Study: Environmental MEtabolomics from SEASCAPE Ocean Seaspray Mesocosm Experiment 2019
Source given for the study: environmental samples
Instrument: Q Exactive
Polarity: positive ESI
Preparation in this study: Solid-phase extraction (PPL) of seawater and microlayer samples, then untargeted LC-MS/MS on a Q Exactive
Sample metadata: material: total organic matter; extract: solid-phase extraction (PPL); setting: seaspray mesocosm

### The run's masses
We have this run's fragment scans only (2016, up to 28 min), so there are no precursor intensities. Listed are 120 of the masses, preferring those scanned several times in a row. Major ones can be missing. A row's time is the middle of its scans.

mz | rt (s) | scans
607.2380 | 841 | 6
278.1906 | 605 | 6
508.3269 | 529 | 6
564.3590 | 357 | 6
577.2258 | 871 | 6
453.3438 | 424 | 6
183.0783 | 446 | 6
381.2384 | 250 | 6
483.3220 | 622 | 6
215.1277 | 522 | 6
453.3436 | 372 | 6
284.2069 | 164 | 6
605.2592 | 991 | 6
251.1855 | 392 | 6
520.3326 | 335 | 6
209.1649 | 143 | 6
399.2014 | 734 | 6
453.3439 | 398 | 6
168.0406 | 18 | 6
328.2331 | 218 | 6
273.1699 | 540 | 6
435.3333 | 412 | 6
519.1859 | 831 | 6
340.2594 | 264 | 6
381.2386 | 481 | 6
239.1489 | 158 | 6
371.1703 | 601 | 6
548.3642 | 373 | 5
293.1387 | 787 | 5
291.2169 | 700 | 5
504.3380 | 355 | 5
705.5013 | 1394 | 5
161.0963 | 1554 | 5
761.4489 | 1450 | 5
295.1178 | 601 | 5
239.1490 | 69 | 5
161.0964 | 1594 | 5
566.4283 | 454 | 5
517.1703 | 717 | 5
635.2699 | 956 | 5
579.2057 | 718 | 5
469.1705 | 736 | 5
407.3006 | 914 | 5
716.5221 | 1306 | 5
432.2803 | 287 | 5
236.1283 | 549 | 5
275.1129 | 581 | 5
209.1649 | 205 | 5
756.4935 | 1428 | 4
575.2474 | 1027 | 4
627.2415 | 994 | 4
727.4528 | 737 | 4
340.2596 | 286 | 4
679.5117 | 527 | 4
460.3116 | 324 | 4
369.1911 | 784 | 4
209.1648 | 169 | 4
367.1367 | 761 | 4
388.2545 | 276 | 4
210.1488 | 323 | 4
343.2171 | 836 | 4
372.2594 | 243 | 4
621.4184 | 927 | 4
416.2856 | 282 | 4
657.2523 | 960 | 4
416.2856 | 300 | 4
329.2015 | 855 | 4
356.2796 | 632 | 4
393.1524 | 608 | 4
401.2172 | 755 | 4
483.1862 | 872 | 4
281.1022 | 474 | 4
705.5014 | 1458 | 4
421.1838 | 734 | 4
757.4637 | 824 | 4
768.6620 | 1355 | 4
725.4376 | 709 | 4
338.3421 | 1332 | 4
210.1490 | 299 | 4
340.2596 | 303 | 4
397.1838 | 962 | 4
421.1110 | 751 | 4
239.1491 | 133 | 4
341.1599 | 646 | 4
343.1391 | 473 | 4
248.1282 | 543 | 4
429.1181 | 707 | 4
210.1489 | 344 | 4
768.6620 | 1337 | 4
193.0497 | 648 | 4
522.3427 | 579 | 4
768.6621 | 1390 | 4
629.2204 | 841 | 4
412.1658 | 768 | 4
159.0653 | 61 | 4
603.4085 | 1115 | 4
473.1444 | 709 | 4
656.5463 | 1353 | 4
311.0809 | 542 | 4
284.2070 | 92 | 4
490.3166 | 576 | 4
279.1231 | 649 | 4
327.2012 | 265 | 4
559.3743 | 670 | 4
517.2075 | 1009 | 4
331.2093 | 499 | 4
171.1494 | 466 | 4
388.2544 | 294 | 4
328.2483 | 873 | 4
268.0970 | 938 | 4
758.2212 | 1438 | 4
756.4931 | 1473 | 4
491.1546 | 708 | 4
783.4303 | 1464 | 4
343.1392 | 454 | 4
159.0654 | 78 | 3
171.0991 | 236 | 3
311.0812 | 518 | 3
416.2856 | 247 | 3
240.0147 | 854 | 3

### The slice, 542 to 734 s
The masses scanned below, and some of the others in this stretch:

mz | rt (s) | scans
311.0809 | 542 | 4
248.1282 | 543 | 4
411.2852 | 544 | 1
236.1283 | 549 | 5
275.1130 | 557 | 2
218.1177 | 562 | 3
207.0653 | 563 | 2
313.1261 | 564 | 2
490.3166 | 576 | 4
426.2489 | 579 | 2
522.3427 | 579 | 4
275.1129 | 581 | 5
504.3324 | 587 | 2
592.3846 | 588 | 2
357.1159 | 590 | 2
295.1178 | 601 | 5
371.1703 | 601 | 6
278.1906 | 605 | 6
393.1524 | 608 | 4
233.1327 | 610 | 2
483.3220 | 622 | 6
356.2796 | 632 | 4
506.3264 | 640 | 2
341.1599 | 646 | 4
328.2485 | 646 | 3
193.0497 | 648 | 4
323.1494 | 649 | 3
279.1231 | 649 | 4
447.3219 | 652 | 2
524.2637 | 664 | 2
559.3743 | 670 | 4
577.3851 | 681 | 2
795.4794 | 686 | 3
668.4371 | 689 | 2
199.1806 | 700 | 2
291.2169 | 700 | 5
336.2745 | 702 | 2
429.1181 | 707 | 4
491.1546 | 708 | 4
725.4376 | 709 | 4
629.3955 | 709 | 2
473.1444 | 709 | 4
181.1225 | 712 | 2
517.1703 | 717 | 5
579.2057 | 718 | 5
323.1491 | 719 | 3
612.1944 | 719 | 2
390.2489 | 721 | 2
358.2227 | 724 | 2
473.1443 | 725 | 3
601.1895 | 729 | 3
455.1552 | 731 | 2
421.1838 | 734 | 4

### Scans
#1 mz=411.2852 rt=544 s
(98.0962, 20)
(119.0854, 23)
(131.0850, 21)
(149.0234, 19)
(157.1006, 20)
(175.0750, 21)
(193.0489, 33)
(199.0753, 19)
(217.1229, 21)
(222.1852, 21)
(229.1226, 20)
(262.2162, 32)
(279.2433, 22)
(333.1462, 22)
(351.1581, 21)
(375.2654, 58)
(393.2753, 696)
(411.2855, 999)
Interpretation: Ion C22H39N2O5+, likely [M+H]+ of C22H38N2O5; structure open.
Peak formulas, by exact mass: m/z 193.0489 C10H9O4+ | m/z 262.2162 C17H28NO+ | m/z 375.2654 C22H35N2O3+ loss of 2 H2O | m/z 393.2753 C22H37N2O4+ loss of H2O | m/z 411.2855 C22H39N2O5+ precursor

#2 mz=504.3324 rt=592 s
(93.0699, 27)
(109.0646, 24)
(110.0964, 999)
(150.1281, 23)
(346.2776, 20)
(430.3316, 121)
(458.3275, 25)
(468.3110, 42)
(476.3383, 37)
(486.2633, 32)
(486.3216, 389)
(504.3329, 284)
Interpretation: Composition C29H46NO6+; not identified further.
Peak formulas, by exact mass: m/z 110.0964 C7H12N+ | m/z 430.3316 C27H44NO3+ loss of C2H2O3 | m/z 468.3110 C29H42NO4+ loss of 2 H2O | m/z 486.3216 C29H44NO5+ loss of H2O | m/z 504.3329 C29H46NO6+ precursor

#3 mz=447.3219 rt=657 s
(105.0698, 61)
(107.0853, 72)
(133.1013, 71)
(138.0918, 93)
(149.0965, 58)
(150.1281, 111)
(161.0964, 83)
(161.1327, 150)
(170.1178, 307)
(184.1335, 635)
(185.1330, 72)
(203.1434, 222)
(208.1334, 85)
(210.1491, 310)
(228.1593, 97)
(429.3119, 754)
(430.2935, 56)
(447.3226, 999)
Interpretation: Composition C26H43N2O4+; not identified further.
Peak formulas, by exact mass: m/z 105.0698 C8H9+ | m/z 107.0853 C8H11+ | m/z 133.1013 C10H13+ | m/z 138.0918 C8H12NO+ | m/z 149.0965 C10H13O+ | m/z 150.1281 C10H16N+ | m/z 161.0964 C11H13O+ | m/z 161.1327 C12H17+ | m/z 170.1178 C9H16NO2+ | m/z 184.1335 C10H18NO2+ | m/z 185.1330 C14H17+ | m/z 203.1434 C14H19O+ | m/z 208.1334 C12H18NO2+ | m/z 210.1491 C12H20NO2+ | m/z 228.1593 C12H22NO3+ | m/z 429.3119 C26H41N2O3+ loss of H2O | m/z 447.3226 C26H43N2O4+ precursor

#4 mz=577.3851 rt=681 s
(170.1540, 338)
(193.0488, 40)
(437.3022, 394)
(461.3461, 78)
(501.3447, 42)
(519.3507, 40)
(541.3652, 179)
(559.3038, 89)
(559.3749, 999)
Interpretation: Ion formula probably C32H53N2O7+.
Peak formulas, by exact mass: m/z 170.1540 C10H20NO+ | m/z 437.3022 C24H41N2O5+ | m/z 461.3461 C25H49O7+ | m/z 541.3652 C32H49N2O5+ loss of 2 H2O | m/z 559.3749 C32H51N2O6+ loss of H2O

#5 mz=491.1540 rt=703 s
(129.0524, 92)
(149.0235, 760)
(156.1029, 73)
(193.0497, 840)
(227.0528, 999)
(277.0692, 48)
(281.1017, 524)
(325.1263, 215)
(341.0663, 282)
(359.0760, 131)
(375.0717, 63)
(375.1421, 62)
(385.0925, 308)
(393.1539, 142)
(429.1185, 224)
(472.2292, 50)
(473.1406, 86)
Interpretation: Ion formula probably C22H28NaO11+. This ion alone may not settle the call.
Peak formulas, by exact mass: m/z 129.0524 C4H10NaO3+ | m/z 149.0235 C8H5O3+ | m/z 193.0497 C10H9O4+ | m/z 227.0528 C8H12NaO6+ | m/z 277.0692 C12H14NaO6+ | m/z 281.1017 C14H17O6+ | m/z 325.1263 C14H22NaO7+ | m/z 375.1421 C18H24NaO7+ | m/z 385.0925 C20H17O8+ | m/z 393.1539 C20H25O8+ loss of C2H3NaO3 | m/z 473.1406 C22H26NaO10+ loss of H2O

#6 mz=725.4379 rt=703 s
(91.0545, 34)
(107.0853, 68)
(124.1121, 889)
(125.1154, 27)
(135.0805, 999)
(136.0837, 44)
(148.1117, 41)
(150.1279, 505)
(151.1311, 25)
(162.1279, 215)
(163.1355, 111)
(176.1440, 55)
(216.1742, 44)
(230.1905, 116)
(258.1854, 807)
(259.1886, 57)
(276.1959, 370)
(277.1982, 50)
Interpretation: Fragments with one fitting formula: 162.1279 C11H16N+, 150.1279 C10H16N+, 135.0805 C9H11O+, 124.1121 C8H14N+, 107.0853 C8H11+.

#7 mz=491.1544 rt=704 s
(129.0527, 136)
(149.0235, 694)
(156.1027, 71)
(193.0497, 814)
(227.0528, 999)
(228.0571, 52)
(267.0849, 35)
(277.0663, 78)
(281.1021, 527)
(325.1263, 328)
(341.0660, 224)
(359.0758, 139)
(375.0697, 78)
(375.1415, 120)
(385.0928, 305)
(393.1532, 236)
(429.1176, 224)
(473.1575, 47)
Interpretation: Ion formula probably C22H28NaO11+. This scan alone may not settle the call.
Peak formulas, by exact mass: m/z 129.0527 C4H10NaO3+ | m/z 149.0235 C8H5O3+ | m/z 193.0497 C10H9O4+ | m/z 227.0528 C8H12NaO6+ | m/z 281.1021 C14H17O6+ | m/z 325.1263 C14H22NaO7+ | m/z 375.0697 C16H16NaO9+ | m/z 375.1415 C18H24NaO7+ | m/z 385.0928 C20H17O8+

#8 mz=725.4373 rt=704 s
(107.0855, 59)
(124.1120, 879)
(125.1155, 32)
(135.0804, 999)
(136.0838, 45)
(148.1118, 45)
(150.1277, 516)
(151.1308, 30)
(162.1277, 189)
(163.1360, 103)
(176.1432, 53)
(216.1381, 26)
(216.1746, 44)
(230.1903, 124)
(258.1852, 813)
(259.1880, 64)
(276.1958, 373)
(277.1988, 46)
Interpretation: Fragments with one fitting formula: 162.1277 C11H16N+, 150.1277 C10H16N+, 135.0804 C9H11O+, 124.1120 C8H14N+, 107.0855 C8H11+. Formula candidates: C41H61N2O9+, score 0.32.

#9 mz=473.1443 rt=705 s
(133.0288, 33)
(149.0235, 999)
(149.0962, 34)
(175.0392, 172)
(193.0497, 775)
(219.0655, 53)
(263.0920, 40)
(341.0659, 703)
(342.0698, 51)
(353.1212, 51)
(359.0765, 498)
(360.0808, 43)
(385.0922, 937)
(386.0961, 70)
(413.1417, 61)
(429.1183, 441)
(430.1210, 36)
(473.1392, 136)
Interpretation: [M+H]+ of C24H24O10; a weak lead is O=C1OCCOCCOC(=O)c2cccc(c2)C(=O)OCCOCCOC(=O)c2cccc1c2 or something close to it. Class: Carboxylic acids and derivatives.
Peak formulas, by exact mass: m/z 149.0235 C8H5O3+ | m/z 175.0392 C10H7O3+ | m/z 193.0497 C10H9O4+ | m/z 219.0655 C12H11O4+ | m/z 263.0920 C14H15O5+ | m/z 341.0659 C18H13O7+ | m/z 359.0765 C18H15O8+ | m/z 385.0922 C20H17O8+ loss of C4H8O2 | m/z 429.1183 C22H21O9+ loss of C2H4O | m/z 473.1392 C24H25O10+ precursor

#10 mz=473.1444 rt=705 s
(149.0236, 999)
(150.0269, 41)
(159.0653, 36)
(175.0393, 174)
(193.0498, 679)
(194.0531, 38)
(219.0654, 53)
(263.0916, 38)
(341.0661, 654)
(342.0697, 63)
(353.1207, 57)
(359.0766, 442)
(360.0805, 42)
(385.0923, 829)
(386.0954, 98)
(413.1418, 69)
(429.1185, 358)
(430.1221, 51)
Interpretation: [M+H]+ of C24H24O10; a weak lead is O=C1OCCOCCOC(=O)c2cccc(c2)C(=O)OCCOCCOC(=O)c2cccc1c2 or something close to it. Class: Carboxylic acids and derivatives.
Peak formulas, by exact mass: m/z 149.0236 C8H5O3+ | m/z 175.0393 C10H7O3+ | m/z 193.0498 C10H9O4+ | m/z 219.0654 C12H11O4+ | m/z 341.0661 C18H13O7+ | m/z 359.0766 C18H15O8+ | m/z 385.0923 C20H17O8+ loss of C4H8O2 | m/z 429.1185 C22H21O9+ loss of C2H4O

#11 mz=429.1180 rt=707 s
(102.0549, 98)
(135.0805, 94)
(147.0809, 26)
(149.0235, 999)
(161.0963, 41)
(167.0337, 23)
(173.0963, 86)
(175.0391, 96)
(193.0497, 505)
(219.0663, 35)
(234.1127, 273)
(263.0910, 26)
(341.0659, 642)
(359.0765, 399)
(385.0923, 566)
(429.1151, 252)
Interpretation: Ion C22H21O9+, likely [M+H]+ of C22H20O9; structure open. Class: Carboxylic acids and derivatives.
Ranked candidates for C22H20O9 [M+H]+: O=C1OCCOCCOC(=O)c2cccc(c2)C(=O)OCCOC(=O)c2cccc1c2: 0.27 | O=C1OCCOCCOC(=O)c2ccc(cc2)C(=O)OCCOC(=O)c2ccc1cc2: 0.27 | none of these: 0.46
Peak formulas, by exact mass: m/z 135.0805 C9H11O+ | m/z 149.0235 C8H5O3+ | m/z 161.0963 C11H13O+ | m/z 173.0963 C12H13O+ | m/z 175.0391 C10H7O3+ | m/z 193.0497 C10H9O4+ | m/z 341.0659 C18H13O7+ loss of C4H8O2 | m/z 359.0765 C18H15O8+ loss of C4H6O | m/z 385.0923 C20H17O8+ loss of C2H4O | m/z 429.1151 C22H21O9+ precursor

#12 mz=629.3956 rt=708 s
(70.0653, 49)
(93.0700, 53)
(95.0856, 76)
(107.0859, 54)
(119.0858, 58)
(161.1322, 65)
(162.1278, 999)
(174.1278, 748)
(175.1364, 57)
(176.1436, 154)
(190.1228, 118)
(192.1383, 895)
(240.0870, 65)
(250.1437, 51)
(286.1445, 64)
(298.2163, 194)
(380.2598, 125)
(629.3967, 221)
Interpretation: Fragments with one fitting formula: 174.1278 C12H16N+, 162.1278 C11H16N+, 161.1322 C12H17+, 119.0858 C9H11+, 107.0859 C8H11+, 95.0856 C7H11+, 93.0700 C7H9+. Formula candidates: C39H53N2O5+, score 0.34.

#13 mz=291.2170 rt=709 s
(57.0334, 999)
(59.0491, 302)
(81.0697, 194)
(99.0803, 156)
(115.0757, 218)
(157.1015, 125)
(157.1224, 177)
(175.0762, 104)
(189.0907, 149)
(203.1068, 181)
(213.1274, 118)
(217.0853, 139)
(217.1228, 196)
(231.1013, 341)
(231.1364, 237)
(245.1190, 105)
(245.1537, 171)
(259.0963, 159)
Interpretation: Ion C15H31O5+, likely [M+H]+ of C15H30O5; structure open.

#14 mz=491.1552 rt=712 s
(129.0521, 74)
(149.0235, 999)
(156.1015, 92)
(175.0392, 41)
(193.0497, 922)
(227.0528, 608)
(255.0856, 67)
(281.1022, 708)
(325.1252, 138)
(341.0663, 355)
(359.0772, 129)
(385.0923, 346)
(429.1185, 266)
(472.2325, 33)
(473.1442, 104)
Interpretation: [M+H]+ of C24H26O11; a weak lead is O=C(OCCO)c1ccc(C(=O)OCCOC(=O)c2ccc(C(=O)OCCOCCO)cc2)cc1 or something close to it. Class: Carboxylic acids and derivatives. This scan alone may not settle the call.
Ranked candidates for C24H26O11 [M+H]+: O=C(OCCO)c1ccc(C(=O)OCCOC(=O)c2ccc(C(=O)OCCOCCO)cc2)cc1: 0.22 | none of these: 0.78
Peak formulas, by exact mass: m/z 149.0235 C8H5O3+ | m/z 175.0392 C10H7O3+ | m/z 193.0497 C10H9O4+ | m/z 255.0856 C12H15O6+ | m/z 281.1022 C14H17O6+ | m/z 341.0663 C18H13O7+ | m/z 359.0772 C18H15O8+ | m/z 385.0923 C20H17O8+ | m/z 429.1185 C22H21O9+ loss of C2H6O2 | m/z 473.1442 C24H25O10+ loss of H2O

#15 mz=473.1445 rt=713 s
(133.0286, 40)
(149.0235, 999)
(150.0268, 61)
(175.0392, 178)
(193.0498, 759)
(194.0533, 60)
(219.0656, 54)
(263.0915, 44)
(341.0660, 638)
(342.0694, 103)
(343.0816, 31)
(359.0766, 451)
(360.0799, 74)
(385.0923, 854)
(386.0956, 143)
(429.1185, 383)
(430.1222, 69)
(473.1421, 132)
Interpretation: Elutes with scan 14, and together they fit one molecule, C24H26O11, as [M+H]+ there and [M+H-H2O]+ here. Without that clue: [M+H]+ of C24H24O10; a weak lead is O=C1OCCOCCOC(=O)c2cccc(c2)C(=O)OCCOCCOC(=O)c2cccc1c2 or something close to it. Class: Carboxylic acids and derivatives.
Peak formulas, by exact mass: m/z 133.0286 C8H5O2+ | m/z 149.0235 C8H5O3+ | m/z 175.0392 C10H7O3+ | m/z 193.0498 C10H9O4+ | m/z 219.0656 C12H11O4+ | m/z 263.0915 C14H15O5+ | m/z 341.0660 C18H13O7+ | m/z 359.0766 C18H15O8+ | m/z 385.0923 C20H17O8+ loss of C4H8O2 | m/z 429.1185 C22H21O9+ loss of C2H4O | m/z 473.1421 C24H25O10+ precursor

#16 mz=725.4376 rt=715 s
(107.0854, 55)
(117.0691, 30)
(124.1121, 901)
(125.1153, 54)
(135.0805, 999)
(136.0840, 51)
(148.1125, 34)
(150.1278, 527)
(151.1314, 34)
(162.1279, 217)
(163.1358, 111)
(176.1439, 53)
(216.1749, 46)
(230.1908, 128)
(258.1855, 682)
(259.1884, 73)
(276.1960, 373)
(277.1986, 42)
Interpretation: Fragments with one fitting formula: 162.1279 C11H16N+, 150.1278 C10H16N+, 135.0805 C9H11O+, 124.1121 C8H14N+, 107.0854 C8H11+. Formula candidates: C41H61N2O9+, score 0.25.

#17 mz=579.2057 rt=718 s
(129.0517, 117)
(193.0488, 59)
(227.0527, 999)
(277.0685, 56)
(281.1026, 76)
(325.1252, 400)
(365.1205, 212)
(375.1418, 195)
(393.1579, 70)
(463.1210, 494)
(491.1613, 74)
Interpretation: Ion C26H36NaO13+, likely [M+Na]+ of C26H36O13; structure open. This scan alone may not settle the call.
Peak formulas, by exact mass: m/z 129.0517 C4H10NaO3+ | m/z 193.0488 C10H9O4+ | m/z 227.0527 C8H12NaO6+ | m/z 277.0685 C12H14NaO6+ | m/z 281.1026 C14H17O6+ | m/z 325.1252 C14H22NaO7+ | m/z 365.1205 C16H22NaO8+ | m/z 375.1418 C18H24NaO7+ | m/z 463.1210 C20H24NaO11+

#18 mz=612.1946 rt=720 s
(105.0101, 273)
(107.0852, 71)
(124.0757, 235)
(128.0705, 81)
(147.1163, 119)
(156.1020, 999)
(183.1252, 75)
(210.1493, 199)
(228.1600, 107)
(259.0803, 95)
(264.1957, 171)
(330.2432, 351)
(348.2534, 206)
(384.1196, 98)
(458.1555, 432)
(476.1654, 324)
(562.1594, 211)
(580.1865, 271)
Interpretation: Fragments with one fitting formula: 156.1020 C8H14NO2+, 147.1163 C11H15+, 128.0705 C6H10NO2+, 124.0757 C7H10NO+, 107.0852 C8H11+.

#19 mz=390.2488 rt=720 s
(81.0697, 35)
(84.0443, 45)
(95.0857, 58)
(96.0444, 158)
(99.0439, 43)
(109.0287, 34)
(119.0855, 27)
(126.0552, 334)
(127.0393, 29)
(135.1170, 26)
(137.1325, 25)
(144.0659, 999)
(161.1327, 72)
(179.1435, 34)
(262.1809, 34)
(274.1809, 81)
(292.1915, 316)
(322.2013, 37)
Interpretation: Composition C19H36NO7+; not identified further.
Peak formulas, by exact mass: m/z 84.0443 C4H6NO+ | m/z 95.0857 C7H11+ | m/z 96.0444 C5H6NO+ | m/z 99.0439 C5H7O2+ | m/z 126.0552 C6H8NO2+ | m/z 144.0659 C6H10NO3+ | m/z 161.1327 C12H17+ | m/z 274.1809 C17H24NO2+ | m/z 292.1915 C17H26NO3+

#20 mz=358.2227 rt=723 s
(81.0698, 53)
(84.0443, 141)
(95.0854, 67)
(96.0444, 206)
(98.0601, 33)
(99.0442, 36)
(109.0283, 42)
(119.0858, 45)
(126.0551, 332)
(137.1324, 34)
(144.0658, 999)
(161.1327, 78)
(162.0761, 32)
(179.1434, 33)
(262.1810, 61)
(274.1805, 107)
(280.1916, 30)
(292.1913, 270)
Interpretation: Composition C18H32NO6+; not identified further. Class: Organooxygen compounds.
Peak formulas, by exact mass: m/z 81.0698 C6H9+ | m/z 84.0443 C4H6NO+ | m/z 95.0854 C7H11+ | m/z 96.0444 C5H6NO+ | m/z 109.0283 C6H5O2+ | m/z 119.0858 C9H11+ | m/z 126.0551 C6H8NO2+ | m/z 144.0658 C6H10NO3+ | m/z 161.1327 C12H17+ | m/z 262.1810 C16H24NO2+ | m/z 274.1805 C17H24NO2+ | m/z 292.1913 C17H26NO3+

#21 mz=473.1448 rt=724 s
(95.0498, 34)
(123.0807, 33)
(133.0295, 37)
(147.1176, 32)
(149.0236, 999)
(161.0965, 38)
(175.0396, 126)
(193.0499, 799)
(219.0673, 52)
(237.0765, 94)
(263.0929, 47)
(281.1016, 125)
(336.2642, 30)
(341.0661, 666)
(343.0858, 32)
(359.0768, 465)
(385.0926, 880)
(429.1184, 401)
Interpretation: [M+H]+ of C24H24O10; a weak lead is O=C1OCCOCCOC(=O)c2cccc(c2)C(=O)OCCOCCOC(=O)c2cccc1c2 or something close to it. Class: Carboxylic acids and derivatives.
Peak formulas, by exact mass: m/z 149.0236 C8H5O3+ | m/z 175.0396 C10H7O3+ | m/z 193.0499 C10H9O4+ | m/z 237.0765 C12H13O5+ | m/z 281.1016 C14H17O6+ | m/z 341.0661 C18H13O7+ | m/z 359.0768 C18H15O8+ | m/z 385.0926 C20H17O8+ loss of C4H8O2 | m/z 429.1184 C22H21O9+ loss of C2H4O

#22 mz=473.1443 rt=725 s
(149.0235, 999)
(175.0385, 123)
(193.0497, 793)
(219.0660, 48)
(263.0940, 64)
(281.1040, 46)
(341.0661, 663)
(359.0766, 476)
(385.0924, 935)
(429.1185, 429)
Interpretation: [M+H]+ of C24H24O10; a weak lead is O=C1OCCOCCOC(=O)c2cccc(c2)C(=O)OCCOCCOC(=O)c2cccc1c2 or something close to it. Class: Carboxylic acids and derivatives.
Peak formulas, by exact mass: m/z 149.0235 C8H5O3+ | m/z 175.0385 C10H7O3+ | m/z 193.0497 C10H9O4+ | m/z 219.0660 C12H11O4+ | m/z 341.0661 C18H13O7+ | m/z 359.0766 C18H15O8+ | m/z 385.0924 C20H17O8+ loss of C4H8O2 | m/z 429.1185 C22H21O9+ loss of C2H4O

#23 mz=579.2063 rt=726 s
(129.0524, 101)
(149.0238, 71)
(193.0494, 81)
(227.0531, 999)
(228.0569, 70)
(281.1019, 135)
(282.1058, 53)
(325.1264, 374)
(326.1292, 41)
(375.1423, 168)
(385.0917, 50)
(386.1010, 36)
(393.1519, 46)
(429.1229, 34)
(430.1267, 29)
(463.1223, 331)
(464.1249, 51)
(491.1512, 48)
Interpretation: Ion C26H36NaO13+, likely [M+Na]+ of C26H36O13; structure open. This scan alone may not settle the call.
Peak formulas, by exact mass: m/z 129.0524 C4H10NaO3+ | m/z 149.0238 C8H5O3+ | m/z 193.0494 C10H9O4+ | m/z 227.0531 C8H12NaO6+ | m/z 281.1019 C14H17O6+ | m/z 325.1264 C14H22NaO7+ | m/z 375.1423 C18H24NaO7+ | m/z 393.1519 C18H26NaO8+ | m/z 463.1223 C20H24NaO11+ | m/z 491.1512 C22H28NaO11+ loss of C4H8O2

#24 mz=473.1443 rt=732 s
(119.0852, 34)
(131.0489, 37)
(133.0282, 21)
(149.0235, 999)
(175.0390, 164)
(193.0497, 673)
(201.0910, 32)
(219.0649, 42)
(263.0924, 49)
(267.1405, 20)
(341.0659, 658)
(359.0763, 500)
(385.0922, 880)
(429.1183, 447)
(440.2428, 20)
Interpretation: [M+H]+ of C24H24O10; a weak lead is O=C1OCCOCCOC(=O)c2cccc(c2)C(=O)OCCOCCOC(=O)c2cccc1c2 or something close to it. Class: Carboxylic acids and derivatives.
Peak formulas, by exact mass: m/z 149.0235 C8H5O3+ | m/z 175.0390 C10H7O3+ | m/z 193.0497 C10H9O4+ | m/z 219.0649 C12H11O4+ | m/z 263.0924 C14H15O5+ | m/z 341.0659 C18H13O7+ | m/z 359.0763 C18H15O8+ | m/z 385.0922 C20H17O8+ loss of C4H8O2 | m/z 429.1183 C22H21O9+ loss of C2H4O

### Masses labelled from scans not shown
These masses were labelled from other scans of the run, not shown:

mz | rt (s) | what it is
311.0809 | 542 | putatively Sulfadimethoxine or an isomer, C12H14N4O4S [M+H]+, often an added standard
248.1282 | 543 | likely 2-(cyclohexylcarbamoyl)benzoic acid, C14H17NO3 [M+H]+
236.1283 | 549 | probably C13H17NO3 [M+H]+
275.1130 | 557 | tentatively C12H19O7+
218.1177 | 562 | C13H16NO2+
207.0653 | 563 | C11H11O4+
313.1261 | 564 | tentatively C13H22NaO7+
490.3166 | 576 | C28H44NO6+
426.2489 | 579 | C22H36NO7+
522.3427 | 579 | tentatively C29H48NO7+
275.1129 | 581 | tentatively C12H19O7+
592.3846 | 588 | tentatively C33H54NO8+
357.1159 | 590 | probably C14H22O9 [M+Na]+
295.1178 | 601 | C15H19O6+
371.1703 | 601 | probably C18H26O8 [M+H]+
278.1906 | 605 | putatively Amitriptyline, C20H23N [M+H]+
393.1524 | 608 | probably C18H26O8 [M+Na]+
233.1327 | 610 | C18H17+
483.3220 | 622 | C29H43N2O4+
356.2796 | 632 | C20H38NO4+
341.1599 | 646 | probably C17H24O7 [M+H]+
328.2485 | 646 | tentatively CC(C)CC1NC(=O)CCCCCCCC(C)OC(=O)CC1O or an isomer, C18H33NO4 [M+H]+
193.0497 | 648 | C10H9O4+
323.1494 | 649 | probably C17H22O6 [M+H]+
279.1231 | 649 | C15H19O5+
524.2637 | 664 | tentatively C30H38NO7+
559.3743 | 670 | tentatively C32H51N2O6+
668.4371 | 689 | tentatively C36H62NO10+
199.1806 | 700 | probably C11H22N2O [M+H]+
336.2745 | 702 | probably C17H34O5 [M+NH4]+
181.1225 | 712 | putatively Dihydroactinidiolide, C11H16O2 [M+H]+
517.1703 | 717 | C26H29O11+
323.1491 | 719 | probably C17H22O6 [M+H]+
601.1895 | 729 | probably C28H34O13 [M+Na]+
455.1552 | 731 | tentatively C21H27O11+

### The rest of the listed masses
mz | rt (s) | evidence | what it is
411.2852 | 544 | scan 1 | probably C22H38N2O5 [M+H]+
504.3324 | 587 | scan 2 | C29H46NO6+
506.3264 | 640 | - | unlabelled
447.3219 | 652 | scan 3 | C26H43N2O4+
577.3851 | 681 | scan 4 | tentatively C32H53N2O7+
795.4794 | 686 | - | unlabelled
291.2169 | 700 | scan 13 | probably C15H30O5 [M+H]+
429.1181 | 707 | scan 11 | probably C22H20O9 [M+H]+
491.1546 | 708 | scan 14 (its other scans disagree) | tentatively O=C(OCCO)c1ccc(C(=O)OCCOC(=O)c2ccc(C(=O)OCCOCCO)cc2)cc1 or an isomer, C24H26O11 [M+H]+, usually a lab contaminant
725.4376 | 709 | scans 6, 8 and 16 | unlabelled
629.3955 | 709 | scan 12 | unlabelled
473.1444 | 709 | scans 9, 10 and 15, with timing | tentatively O=C1OCCOCCOC(=O)c2cccc(c2)C(=O)OCCOCCOC(=O)c2cccc1c2 or an isomer, C24H24O10 [M+H]+, usually a lab contaminant, though it may just be [M+H-H2O]+ of the molecule that gives 491.1546 (C24H26O11), usually a lab contaminant
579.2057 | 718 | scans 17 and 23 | probably C26H36O13 [M+Na]+
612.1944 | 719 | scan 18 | unlabelled
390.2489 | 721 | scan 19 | C19H36NO7+
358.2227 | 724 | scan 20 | C18H32NO6+
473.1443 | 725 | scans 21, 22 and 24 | tentatively O=C1OCCOCCOC(=O)c2cccc(c2)C(=O)OCCOCCOC(=O)c2cccc1c2 or an isomer, C24H24O10 [M+H]+, usually a lab contaminant
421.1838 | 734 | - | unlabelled